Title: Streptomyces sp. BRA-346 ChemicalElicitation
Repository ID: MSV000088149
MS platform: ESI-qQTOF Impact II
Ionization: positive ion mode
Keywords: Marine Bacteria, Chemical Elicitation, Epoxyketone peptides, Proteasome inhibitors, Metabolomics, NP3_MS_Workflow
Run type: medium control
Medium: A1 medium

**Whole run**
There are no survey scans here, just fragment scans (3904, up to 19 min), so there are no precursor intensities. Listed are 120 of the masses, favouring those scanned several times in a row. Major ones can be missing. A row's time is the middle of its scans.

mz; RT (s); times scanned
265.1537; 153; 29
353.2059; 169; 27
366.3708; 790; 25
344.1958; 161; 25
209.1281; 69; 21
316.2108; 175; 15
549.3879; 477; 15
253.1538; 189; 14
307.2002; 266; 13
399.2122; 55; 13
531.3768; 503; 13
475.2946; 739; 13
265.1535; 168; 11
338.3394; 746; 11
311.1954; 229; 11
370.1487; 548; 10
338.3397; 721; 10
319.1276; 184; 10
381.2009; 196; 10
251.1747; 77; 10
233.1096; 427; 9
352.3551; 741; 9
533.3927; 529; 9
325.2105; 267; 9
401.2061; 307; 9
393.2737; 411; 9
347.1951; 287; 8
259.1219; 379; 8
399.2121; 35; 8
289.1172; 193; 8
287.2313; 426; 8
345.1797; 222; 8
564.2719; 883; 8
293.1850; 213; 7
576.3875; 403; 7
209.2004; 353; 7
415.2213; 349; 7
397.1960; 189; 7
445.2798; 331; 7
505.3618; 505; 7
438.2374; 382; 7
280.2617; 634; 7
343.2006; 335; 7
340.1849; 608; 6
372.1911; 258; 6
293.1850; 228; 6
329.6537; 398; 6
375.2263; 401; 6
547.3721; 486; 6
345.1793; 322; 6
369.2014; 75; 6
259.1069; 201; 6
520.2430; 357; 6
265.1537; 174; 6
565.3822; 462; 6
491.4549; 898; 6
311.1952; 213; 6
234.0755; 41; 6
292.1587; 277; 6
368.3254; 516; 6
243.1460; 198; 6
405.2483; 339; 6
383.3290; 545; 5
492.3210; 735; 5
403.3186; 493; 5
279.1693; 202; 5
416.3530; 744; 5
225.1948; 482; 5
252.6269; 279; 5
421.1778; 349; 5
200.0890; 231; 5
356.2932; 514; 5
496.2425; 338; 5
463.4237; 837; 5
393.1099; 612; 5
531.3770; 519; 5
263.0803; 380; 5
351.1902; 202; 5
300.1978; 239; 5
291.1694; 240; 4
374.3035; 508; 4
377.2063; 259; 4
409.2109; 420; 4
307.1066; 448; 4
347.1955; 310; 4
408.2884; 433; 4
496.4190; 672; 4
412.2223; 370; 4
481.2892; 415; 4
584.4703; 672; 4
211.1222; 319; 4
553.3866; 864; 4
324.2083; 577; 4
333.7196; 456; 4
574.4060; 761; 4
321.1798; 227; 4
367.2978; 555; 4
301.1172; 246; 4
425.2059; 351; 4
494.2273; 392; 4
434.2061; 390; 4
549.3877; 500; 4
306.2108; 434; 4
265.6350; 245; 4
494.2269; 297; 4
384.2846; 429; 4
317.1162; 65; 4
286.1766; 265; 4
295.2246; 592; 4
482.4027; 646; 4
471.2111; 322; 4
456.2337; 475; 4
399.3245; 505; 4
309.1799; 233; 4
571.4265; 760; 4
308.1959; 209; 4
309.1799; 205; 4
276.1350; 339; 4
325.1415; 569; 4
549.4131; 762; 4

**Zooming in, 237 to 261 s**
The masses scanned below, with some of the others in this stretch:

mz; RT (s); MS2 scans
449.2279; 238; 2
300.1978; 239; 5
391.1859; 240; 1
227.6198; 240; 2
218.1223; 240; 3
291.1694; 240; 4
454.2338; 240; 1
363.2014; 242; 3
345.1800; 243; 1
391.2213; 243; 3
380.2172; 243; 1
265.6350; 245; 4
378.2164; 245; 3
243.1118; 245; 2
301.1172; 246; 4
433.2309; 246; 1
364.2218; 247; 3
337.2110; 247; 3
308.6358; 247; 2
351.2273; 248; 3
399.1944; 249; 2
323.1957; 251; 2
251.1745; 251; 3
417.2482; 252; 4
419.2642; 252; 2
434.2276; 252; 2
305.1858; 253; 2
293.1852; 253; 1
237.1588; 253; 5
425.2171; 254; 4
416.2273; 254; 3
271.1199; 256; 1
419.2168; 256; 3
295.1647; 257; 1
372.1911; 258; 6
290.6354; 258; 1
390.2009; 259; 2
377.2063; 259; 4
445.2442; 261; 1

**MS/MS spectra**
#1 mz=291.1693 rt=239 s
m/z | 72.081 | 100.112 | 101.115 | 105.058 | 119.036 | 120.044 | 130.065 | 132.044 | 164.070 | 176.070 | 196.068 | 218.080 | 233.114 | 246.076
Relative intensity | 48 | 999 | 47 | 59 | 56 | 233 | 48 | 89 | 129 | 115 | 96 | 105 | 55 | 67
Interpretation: Ion C16H23N2O3+, likely [M+H]+ of C16H22N2O3; structure open.
Peak formulas, by exact mass: 72.081 = C4H10N+ | 100.112 = C6H14N+ | 130.065 = C9H8N+ | 132.044 = C8H6NO+ | 164.070 = C9H10NO2+ | 176.070 = C10H10NO2+ | 218.080 = C12H12NO3+
Possible structures for C16H22N2O3 [M+H]+ (probability): 2-(diethylamino)ethyl 4-(prop-2-enoylamino)benzoate, C=CC(=O)Nc1ccc(C(=O)OCCN(CC)CC)cc1 0.19 | not listed 0.81

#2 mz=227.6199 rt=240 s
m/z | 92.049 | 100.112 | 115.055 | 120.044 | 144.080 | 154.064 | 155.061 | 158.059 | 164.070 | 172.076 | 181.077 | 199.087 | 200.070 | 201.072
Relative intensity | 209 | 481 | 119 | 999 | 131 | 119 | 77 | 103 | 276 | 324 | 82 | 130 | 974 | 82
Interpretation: Formula: undetermined. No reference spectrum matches.

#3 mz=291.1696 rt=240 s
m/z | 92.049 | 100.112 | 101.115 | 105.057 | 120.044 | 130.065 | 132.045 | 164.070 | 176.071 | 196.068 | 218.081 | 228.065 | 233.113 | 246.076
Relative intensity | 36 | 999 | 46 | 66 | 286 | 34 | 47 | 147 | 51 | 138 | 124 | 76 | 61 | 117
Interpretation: Ion C16H23N2O3+, likely [M+H]+ of C16H22N2O3; structure open.
Peak formulas, by exact mass: 100.112 = C6H14N+ | 132.045 = C8H6NO+ | 164.070 = C9H10NO2+ | 218.081 = C12H12NO3+
Possible structures for C16H22N2O3 [M+H]+ (probability): 2-(diethylamino)ethyl 4-(prop-2-enoylamino)benzoate, C=CC(=O)Nc1ccc(C(=O)OCCN(CC)CC)cc1 0.19 | not listed 0.81

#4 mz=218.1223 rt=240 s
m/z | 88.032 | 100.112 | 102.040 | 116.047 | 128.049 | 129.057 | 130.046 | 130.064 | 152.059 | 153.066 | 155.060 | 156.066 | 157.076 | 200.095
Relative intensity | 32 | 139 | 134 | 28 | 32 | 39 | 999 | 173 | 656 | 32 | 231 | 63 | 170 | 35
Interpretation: Small ions: 100.112 C6H14N+. Formula: undetermined. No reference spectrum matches.

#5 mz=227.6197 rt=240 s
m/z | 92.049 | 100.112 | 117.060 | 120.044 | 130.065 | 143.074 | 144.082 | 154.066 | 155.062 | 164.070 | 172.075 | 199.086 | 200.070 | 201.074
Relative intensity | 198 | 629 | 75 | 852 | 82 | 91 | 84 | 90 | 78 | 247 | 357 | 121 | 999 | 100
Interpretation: Formula: undetermined. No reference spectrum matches.

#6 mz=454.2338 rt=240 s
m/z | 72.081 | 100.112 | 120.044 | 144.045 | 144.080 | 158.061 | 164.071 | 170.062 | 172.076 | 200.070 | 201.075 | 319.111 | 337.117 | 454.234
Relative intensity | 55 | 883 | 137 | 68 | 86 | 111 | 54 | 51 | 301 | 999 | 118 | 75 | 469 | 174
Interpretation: Small ions: 144.080 C10H10N+, 100.112 C6H14N+, 72.081 C4H10N+. Formula: undetermined. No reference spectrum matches.

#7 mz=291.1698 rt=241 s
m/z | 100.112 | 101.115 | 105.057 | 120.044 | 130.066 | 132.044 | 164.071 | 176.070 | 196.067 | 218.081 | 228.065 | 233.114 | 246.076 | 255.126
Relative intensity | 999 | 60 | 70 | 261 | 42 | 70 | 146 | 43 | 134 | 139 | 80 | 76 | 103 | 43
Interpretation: Ion C16H23N2O3+, likely [M+H]+ of C16H22N2O3; structure open.
Peak formulas, by exact mass: 100.112 = C6H14N+ | 130.066 = C9H8N+ | 132.044 = C8H6NO+ | 164.071 = C9H10NO2+ | 176.070 = C10H10NO2+ | 218.081 = C12H12NO3+ | 233.114 = C14H17O3+
Possible structures for C16H22N2O3 [M+H]+ (probability): 2-(diethylamino)ethyl 4-(prop-2-enoylamino)benzoate, C=CC(=O)Nc1ccc(C(=O)OCCN(CC)CC)cc1 0.19 | not listed 0.81

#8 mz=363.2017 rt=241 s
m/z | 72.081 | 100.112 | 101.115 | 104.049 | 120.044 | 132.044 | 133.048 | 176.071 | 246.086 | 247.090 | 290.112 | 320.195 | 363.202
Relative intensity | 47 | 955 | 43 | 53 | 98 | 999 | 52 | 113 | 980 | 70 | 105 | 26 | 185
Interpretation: Small ions: 104.049 C7H6N+, 100.112 C6H14N+. Tentative formulas, best first: C18H27N4O4+ 0.09. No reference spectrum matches.

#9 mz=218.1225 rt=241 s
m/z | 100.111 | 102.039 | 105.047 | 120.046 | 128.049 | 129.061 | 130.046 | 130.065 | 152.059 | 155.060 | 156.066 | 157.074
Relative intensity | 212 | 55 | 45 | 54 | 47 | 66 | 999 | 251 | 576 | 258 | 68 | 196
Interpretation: Formula: undetermined. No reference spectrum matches.

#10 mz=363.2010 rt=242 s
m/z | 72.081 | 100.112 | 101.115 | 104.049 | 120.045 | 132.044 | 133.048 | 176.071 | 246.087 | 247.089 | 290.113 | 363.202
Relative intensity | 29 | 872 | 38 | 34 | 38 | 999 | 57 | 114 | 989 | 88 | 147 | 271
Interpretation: Small ions: 100.112 C6H14N+. Tentative formulas, best first: C18H27N4O4+ 0.17. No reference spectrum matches.

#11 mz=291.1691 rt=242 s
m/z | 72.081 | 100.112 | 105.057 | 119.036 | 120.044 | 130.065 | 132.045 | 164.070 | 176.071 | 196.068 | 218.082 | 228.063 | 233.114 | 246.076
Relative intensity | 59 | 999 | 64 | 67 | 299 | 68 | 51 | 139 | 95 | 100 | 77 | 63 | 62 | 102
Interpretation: Ion C16H23N2O3+, likely [M+H]+ of C16H22N2O3; structure open.
Peak formulas, by exact mass: 72.081 = C4H10N+ | 100.112 = C6H14N+ | 130.065 = C9H8N+ | 132.045 = C8H6NO+ | 164.070 = C9H10NO2+ | 176.071 = C10H10NO2+ | 218.082 = C12H12NO3+
Possible structures for C16H22N2O3 [M+H]+ (probability): 2-(diethylamino)ethyl 4-(prop-2-enoylamino)benzoate, C=CC(=O)Nc1ccc(C(=O)OCCN(CC)CC)cc1 0.19 | not listed 0.81

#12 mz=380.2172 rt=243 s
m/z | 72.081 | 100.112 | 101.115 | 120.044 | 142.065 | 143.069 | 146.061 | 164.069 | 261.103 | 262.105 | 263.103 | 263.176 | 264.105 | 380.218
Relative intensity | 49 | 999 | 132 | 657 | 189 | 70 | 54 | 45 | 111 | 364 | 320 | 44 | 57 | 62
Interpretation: Small ions: 142.065 C10H8N+, 100.112 C6H14N+. Formula: undetermined. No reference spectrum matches.

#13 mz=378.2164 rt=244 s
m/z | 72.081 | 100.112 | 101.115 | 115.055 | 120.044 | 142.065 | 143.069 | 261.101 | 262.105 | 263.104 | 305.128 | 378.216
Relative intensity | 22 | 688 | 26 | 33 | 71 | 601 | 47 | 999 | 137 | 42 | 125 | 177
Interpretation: Ion C23H28N3O2+, likely [M+H]+ of C23H27N3O2; structure open.
Peak formulas, by exact mass: 100.112 = C6H14N+ | 142.065 = C10H8N+ | 261.101 = C17H13N2O+ | 305.128 = C19H17N2O2+ | 378.216 = C23H28N3O2+ precursor
Possible structures for C23H27N3O2 [M+H]+ (probability): CCN(CC)CCOC(=O)c1ccc(NCc2cnc3ccccc3c2)cc1 (in silico) 0.12 | not listed 0.88

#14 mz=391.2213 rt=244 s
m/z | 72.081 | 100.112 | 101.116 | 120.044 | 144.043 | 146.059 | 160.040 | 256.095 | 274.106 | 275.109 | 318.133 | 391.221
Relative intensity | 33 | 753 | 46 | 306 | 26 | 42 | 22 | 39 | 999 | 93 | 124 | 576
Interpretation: Ion C21H31N2O5+, likely [M+H]+ of C21H30N2O5; structure open.
Peak formulas, by exact mass: 100.112 = C6H14N+ | 146.059 = C9H8NO+ | 274.106 = C15H16NO4+ | 318.133 = C17H20NO5+ | 391.221 = C21H31N2O5+ precursor
Possible structures for C21H30N2O5 [M+H]+ (probability): CCN(CC)CCOC(=O)c1ccc(NC(=O)C2CCCCC2C(=O)O)cc1 0.28 | CC=CC(O)C1OC(=O)CC1Nc1ccc(C(=O)OCCN(CC)CC)cc1 (in silico) 0.04 | not listed 0.68

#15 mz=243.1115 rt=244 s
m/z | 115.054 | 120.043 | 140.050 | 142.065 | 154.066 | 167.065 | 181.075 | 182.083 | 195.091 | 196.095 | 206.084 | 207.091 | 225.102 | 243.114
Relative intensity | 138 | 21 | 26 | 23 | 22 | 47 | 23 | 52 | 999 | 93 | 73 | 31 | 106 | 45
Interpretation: Ion C14H15N2O2+, likely [M+H]+ of C14H14N2O2; structure open.
Peak formulas, by exact mass: 115.054 = C9H7+ | 195.091 = C13H11N2+ | 225.102 = C14H13N2O+ | 243.114 = C14H15N2O2+ precursor
Possible structures for C14H14N2O2 [M+H]+ (probability): Fusarindole C, OCCC(O)c1nccc2c1[nH]c1ccccc12 0.49 | Cordysinin E, OCC(O)Cc1nccc2c1[nH]c1ccccc12 0.06 | not listed 0.45

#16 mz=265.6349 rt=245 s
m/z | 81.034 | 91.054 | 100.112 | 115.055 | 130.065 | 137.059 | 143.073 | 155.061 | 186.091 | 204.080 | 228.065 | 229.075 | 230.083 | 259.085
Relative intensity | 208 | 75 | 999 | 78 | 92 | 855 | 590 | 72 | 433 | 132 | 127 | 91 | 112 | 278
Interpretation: Formula: undetermined. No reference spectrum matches.

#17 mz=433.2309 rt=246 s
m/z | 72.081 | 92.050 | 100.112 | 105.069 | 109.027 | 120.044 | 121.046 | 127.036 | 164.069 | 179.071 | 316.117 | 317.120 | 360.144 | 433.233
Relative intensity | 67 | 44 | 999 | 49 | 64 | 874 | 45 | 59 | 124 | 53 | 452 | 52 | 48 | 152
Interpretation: Small ions: 100.112 C6H14N+, 72.081 C4H10N+. Formula: undetermined. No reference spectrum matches.

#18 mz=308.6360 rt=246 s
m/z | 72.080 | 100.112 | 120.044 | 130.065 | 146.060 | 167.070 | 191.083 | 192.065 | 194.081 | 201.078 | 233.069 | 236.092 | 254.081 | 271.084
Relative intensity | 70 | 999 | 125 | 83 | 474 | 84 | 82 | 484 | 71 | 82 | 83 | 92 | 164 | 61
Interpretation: Small ions: 100.112 C6H14N+, 72.080 C4H10N+. Formula: undetermined. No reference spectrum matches.

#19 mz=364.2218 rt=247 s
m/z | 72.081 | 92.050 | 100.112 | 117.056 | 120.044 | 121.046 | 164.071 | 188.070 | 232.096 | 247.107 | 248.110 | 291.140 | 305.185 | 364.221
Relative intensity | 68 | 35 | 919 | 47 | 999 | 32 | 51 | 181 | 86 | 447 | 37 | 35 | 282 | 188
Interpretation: Ion C19H30N3O4+, likely [M+H]+ of C19H29N3O4; structure open. Likely class: Benzene and substituted derivatives.
Peak formulas, by exact mass: 72.081 = C4H10N+ | 100.112 = C6H14N+ | 188.070 = C11H10NO2+ | 232.096 = C13H14NO3+ | 247.107 = C13H15N2O3+ | 305.185 = C17H25N2O3+ | 364.221 = C19H30N3O4+ precursor

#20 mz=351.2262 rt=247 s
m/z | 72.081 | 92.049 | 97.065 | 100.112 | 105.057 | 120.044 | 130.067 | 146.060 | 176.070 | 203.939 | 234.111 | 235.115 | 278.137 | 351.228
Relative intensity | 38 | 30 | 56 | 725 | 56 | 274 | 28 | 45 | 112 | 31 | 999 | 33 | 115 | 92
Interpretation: Ion C19H31N2O4+, likely [M+H]+ of C19H30N2O4; structure open.
Peak formulas, by exact mass: 97.065 = C6H9O+ | 100.112 = C6H14N+ | 146.060 = C9H8NO+ | 176.070 = C10H10NO2+ | 234.111 = C13H16NO3+ | 278.137 = C15H20NO4+ | 351.228 = C19H31N2O4+ precursor

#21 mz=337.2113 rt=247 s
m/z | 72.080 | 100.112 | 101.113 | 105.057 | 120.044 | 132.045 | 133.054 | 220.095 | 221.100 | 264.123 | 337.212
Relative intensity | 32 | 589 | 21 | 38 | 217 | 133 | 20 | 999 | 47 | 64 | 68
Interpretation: Ion C18H29N2O4+, likely [M+H]+ of C18H28N2O4; structure open.
Peak formulas, by exact mass: 100.112 = C6H14N+ | 132.045 = C8H6NO+ | 220.095 = C12H14NO3+ | 264.123 = C14H18NO4+ | 337.212 = C18H29N2O4+ precursor

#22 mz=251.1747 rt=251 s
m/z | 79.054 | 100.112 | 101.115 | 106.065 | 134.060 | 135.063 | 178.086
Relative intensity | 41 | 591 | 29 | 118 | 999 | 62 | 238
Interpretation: Ion C14H23N2O2+, likely [M+H]+ of C14H22N2O2; structure open.
Peak formulas, by exact mass: 79.054 = C6H7+ | 100.112 = C6H14N+ | 106.065 = C7H8N+ | 134.060 = C8H8NO+ | 178.086 = C10H12NO2+

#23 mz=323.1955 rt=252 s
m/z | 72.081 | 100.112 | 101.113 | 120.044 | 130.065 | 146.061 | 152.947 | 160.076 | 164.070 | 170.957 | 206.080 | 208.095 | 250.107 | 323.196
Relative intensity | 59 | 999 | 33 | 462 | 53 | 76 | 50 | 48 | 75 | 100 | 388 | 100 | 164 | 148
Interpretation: Ion C17H27N2O4+, likely [M+H]+ of C17H26N2O4; structure open. Likely class: Benzene and substituted derivatives.
Peak formulas, by exact mass: 72.081 = C4H10N+ | 100.112 = C6H14N+ | 130.065 = C9H8N+ | 164.070 = C9H10NO2+ | 206.080 = C11H12NO3+ | 208.095 = C11H14NO3+ | 250.107 = C13H16NO4+ | 323.196 = C17H27N2O4+ precursor

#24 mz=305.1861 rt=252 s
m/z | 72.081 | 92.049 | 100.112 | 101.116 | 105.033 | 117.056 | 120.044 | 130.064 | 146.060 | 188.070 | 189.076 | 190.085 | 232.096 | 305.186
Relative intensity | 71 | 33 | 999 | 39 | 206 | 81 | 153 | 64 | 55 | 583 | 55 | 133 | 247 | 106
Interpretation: Ion C17H25N2O3+, likely [M+H]+ of C17H24N2O3; structure open.
Peak formulas, by exact mass: 72.081 = C4H10N+ | 100.112 = C6H14N+ | 105.033 = C7H5O+ | 130.064 = C9H8N+ | 146.060 = C9H8NO+ | 188.070 = C11H10NO2+ | 190.085 = C11H12NO2+ | 232.096 = C13H14NO3+ | 305.186 = C17H25N2O3+ precursor
Possible structures for C17H24N2O3 [M+H]+ (probability): 2-(diethylamino)ethyl 4-(cyclopropanecarbonylamino)benzoate, CCN(CC)CCOC(=O)c1ccc(NC(=O)C2CC2)cc1 0.35 | not listed 0.65

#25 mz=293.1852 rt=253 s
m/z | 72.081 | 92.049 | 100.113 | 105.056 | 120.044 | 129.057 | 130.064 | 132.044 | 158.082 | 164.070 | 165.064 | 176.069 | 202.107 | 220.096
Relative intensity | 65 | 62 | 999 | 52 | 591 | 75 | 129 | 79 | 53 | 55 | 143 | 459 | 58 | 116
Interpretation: Ion C16H25N2O3+, likely [M+H]+ of C16H24N2O3; structure open.
Peak formulas, by exact mass: 72.081 = C4H10N+ | 92.049 = C6H6N+ | 100.113 = C6H14N+ | 130.064 = C9H8N+ | 132.044 = C8H6NO+ | 164.070 = C9H10NO2+ | 165.064 = C8H9N2O2+ | 176.069 = C10H10NO2+ | 220.096 = C12H14NO3+
Possible structures for C16H24N2O3 [M+H]+ (probability): CCN(CC)CCOC(=O)c1ccc(NCCC=O)cc1 (in silico) 0.19 | not listed 0.81

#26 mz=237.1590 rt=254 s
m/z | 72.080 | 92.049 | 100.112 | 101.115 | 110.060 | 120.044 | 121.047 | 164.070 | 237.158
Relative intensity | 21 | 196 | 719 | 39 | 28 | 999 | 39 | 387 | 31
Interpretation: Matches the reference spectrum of Procaine. Formula C13H20N2O2, ion [M+H]+, structure CCN(CC)CCOC(=O)c1ccc(N)cc1.
Peak formulas, by exact mass: 72.080 = C4H10N+ (*N(CC)CC) | 92.049 = C6H6N+ | 100.112 = C6H14N+ | 164.070 = C9H10NO2+ (*CCOC(=O)c1ccc(N)cc1) | 237.158 = C13H21N2O2+ precursor

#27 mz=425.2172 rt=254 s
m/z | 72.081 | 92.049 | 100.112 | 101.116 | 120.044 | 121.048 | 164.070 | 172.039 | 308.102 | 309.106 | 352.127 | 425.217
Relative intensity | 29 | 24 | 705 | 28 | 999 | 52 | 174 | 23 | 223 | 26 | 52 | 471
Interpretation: Small ions: 100.112 C6H14N+. Tentative formulas, best first: C23H29N4O4+ 0.10. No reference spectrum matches.

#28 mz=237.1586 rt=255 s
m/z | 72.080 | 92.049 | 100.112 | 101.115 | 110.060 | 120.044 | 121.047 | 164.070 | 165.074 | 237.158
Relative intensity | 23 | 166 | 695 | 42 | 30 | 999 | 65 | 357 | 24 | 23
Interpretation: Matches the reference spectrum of Procaine. Formula C13H20N2O2, ion [M+H]+, structure CCN(CC)CCOC(=O)c1ccc(N)cc1. No standard was run, so an isomer is possible.
Peak formulas, by exact mass: 72.080 = C4H10N+ (*N(CC)CC) | 92.049 = C6H6N+ | 100.112 = C6H14N+ | 164.070 = C9H10NO2+ (*CCOC(=O)c1ccc(N)cc1) | 237.158 = C13H21N2O2+ precursor

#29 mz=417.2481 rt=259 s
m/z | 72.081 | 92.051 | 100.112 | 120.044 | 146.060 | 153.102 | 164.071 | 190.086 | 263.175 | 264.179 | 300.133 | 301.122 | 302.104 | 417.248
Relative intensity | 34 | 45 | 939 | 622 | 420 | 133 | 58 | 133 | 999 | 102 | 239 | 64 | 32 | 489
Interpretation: Small ions: 100.112 C6H14N+. Tentative formulas, best first: C22H33N4O4+ 0.09. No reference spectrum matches.

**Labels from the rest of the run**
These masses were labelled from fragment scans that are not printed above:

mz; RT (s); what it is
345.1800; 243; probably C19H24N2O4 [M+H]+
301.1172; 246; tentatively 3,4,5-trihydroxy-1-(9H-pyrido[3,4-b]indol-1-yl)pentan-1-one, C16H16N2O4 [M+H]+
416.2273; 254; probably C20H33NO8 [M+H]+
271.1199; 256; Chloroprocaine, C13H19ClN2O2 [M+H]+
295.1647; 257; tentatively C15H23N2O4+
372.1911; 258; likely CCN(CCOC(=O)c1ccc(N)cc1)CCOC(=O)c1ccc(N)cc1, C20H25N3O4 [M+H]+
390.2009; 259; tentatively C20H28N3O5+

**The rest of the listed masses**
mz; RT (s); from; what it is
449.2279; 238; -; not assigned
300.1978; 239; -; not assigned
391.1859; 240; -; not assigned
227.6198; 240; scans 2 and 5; not assigned
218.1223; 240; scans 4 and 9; not assigned
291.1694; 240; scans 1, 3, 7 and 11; probably C16H22N2O3 [M+H]+
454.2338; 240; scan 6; not assigned
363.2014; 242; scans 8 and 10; not assigned
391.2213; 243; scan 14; probably C21H30N2O5 [M+H]+
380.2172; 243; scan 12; not assigned
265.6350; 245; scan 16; not assigned
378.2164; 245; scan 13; probably C23H27N3O2 [M+H]+
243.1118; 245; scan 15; probably C14H14N2O2 [M+H]+
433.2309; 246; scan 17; not assigned
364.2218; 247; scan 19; probably C19H29N3O4 [M+H]+
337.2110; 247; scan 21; probably C18H28N2O4 [M+H]+
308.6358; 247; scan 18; not assigned
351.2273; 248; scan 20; probably C19H30N2O4 [M+H]+
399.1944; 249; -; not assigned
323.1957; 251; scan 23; probably C17H26N2O4 [M+H]+
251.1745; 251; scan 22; probably C14H22N2O2 [M+H]+
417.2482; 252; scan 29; not assigned
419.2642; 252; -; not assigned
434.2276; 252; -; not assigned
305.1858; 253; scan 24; probably C17H24N2O3 [M+H]+
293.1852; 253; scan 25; probably C16H24N2O3 [M+H]+
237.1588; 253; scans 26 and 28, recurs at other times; putatively Procaine, C13H20N2O2 [M+H]+ (perhaps background, or a peak's tail)
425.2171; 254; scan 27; not assigned
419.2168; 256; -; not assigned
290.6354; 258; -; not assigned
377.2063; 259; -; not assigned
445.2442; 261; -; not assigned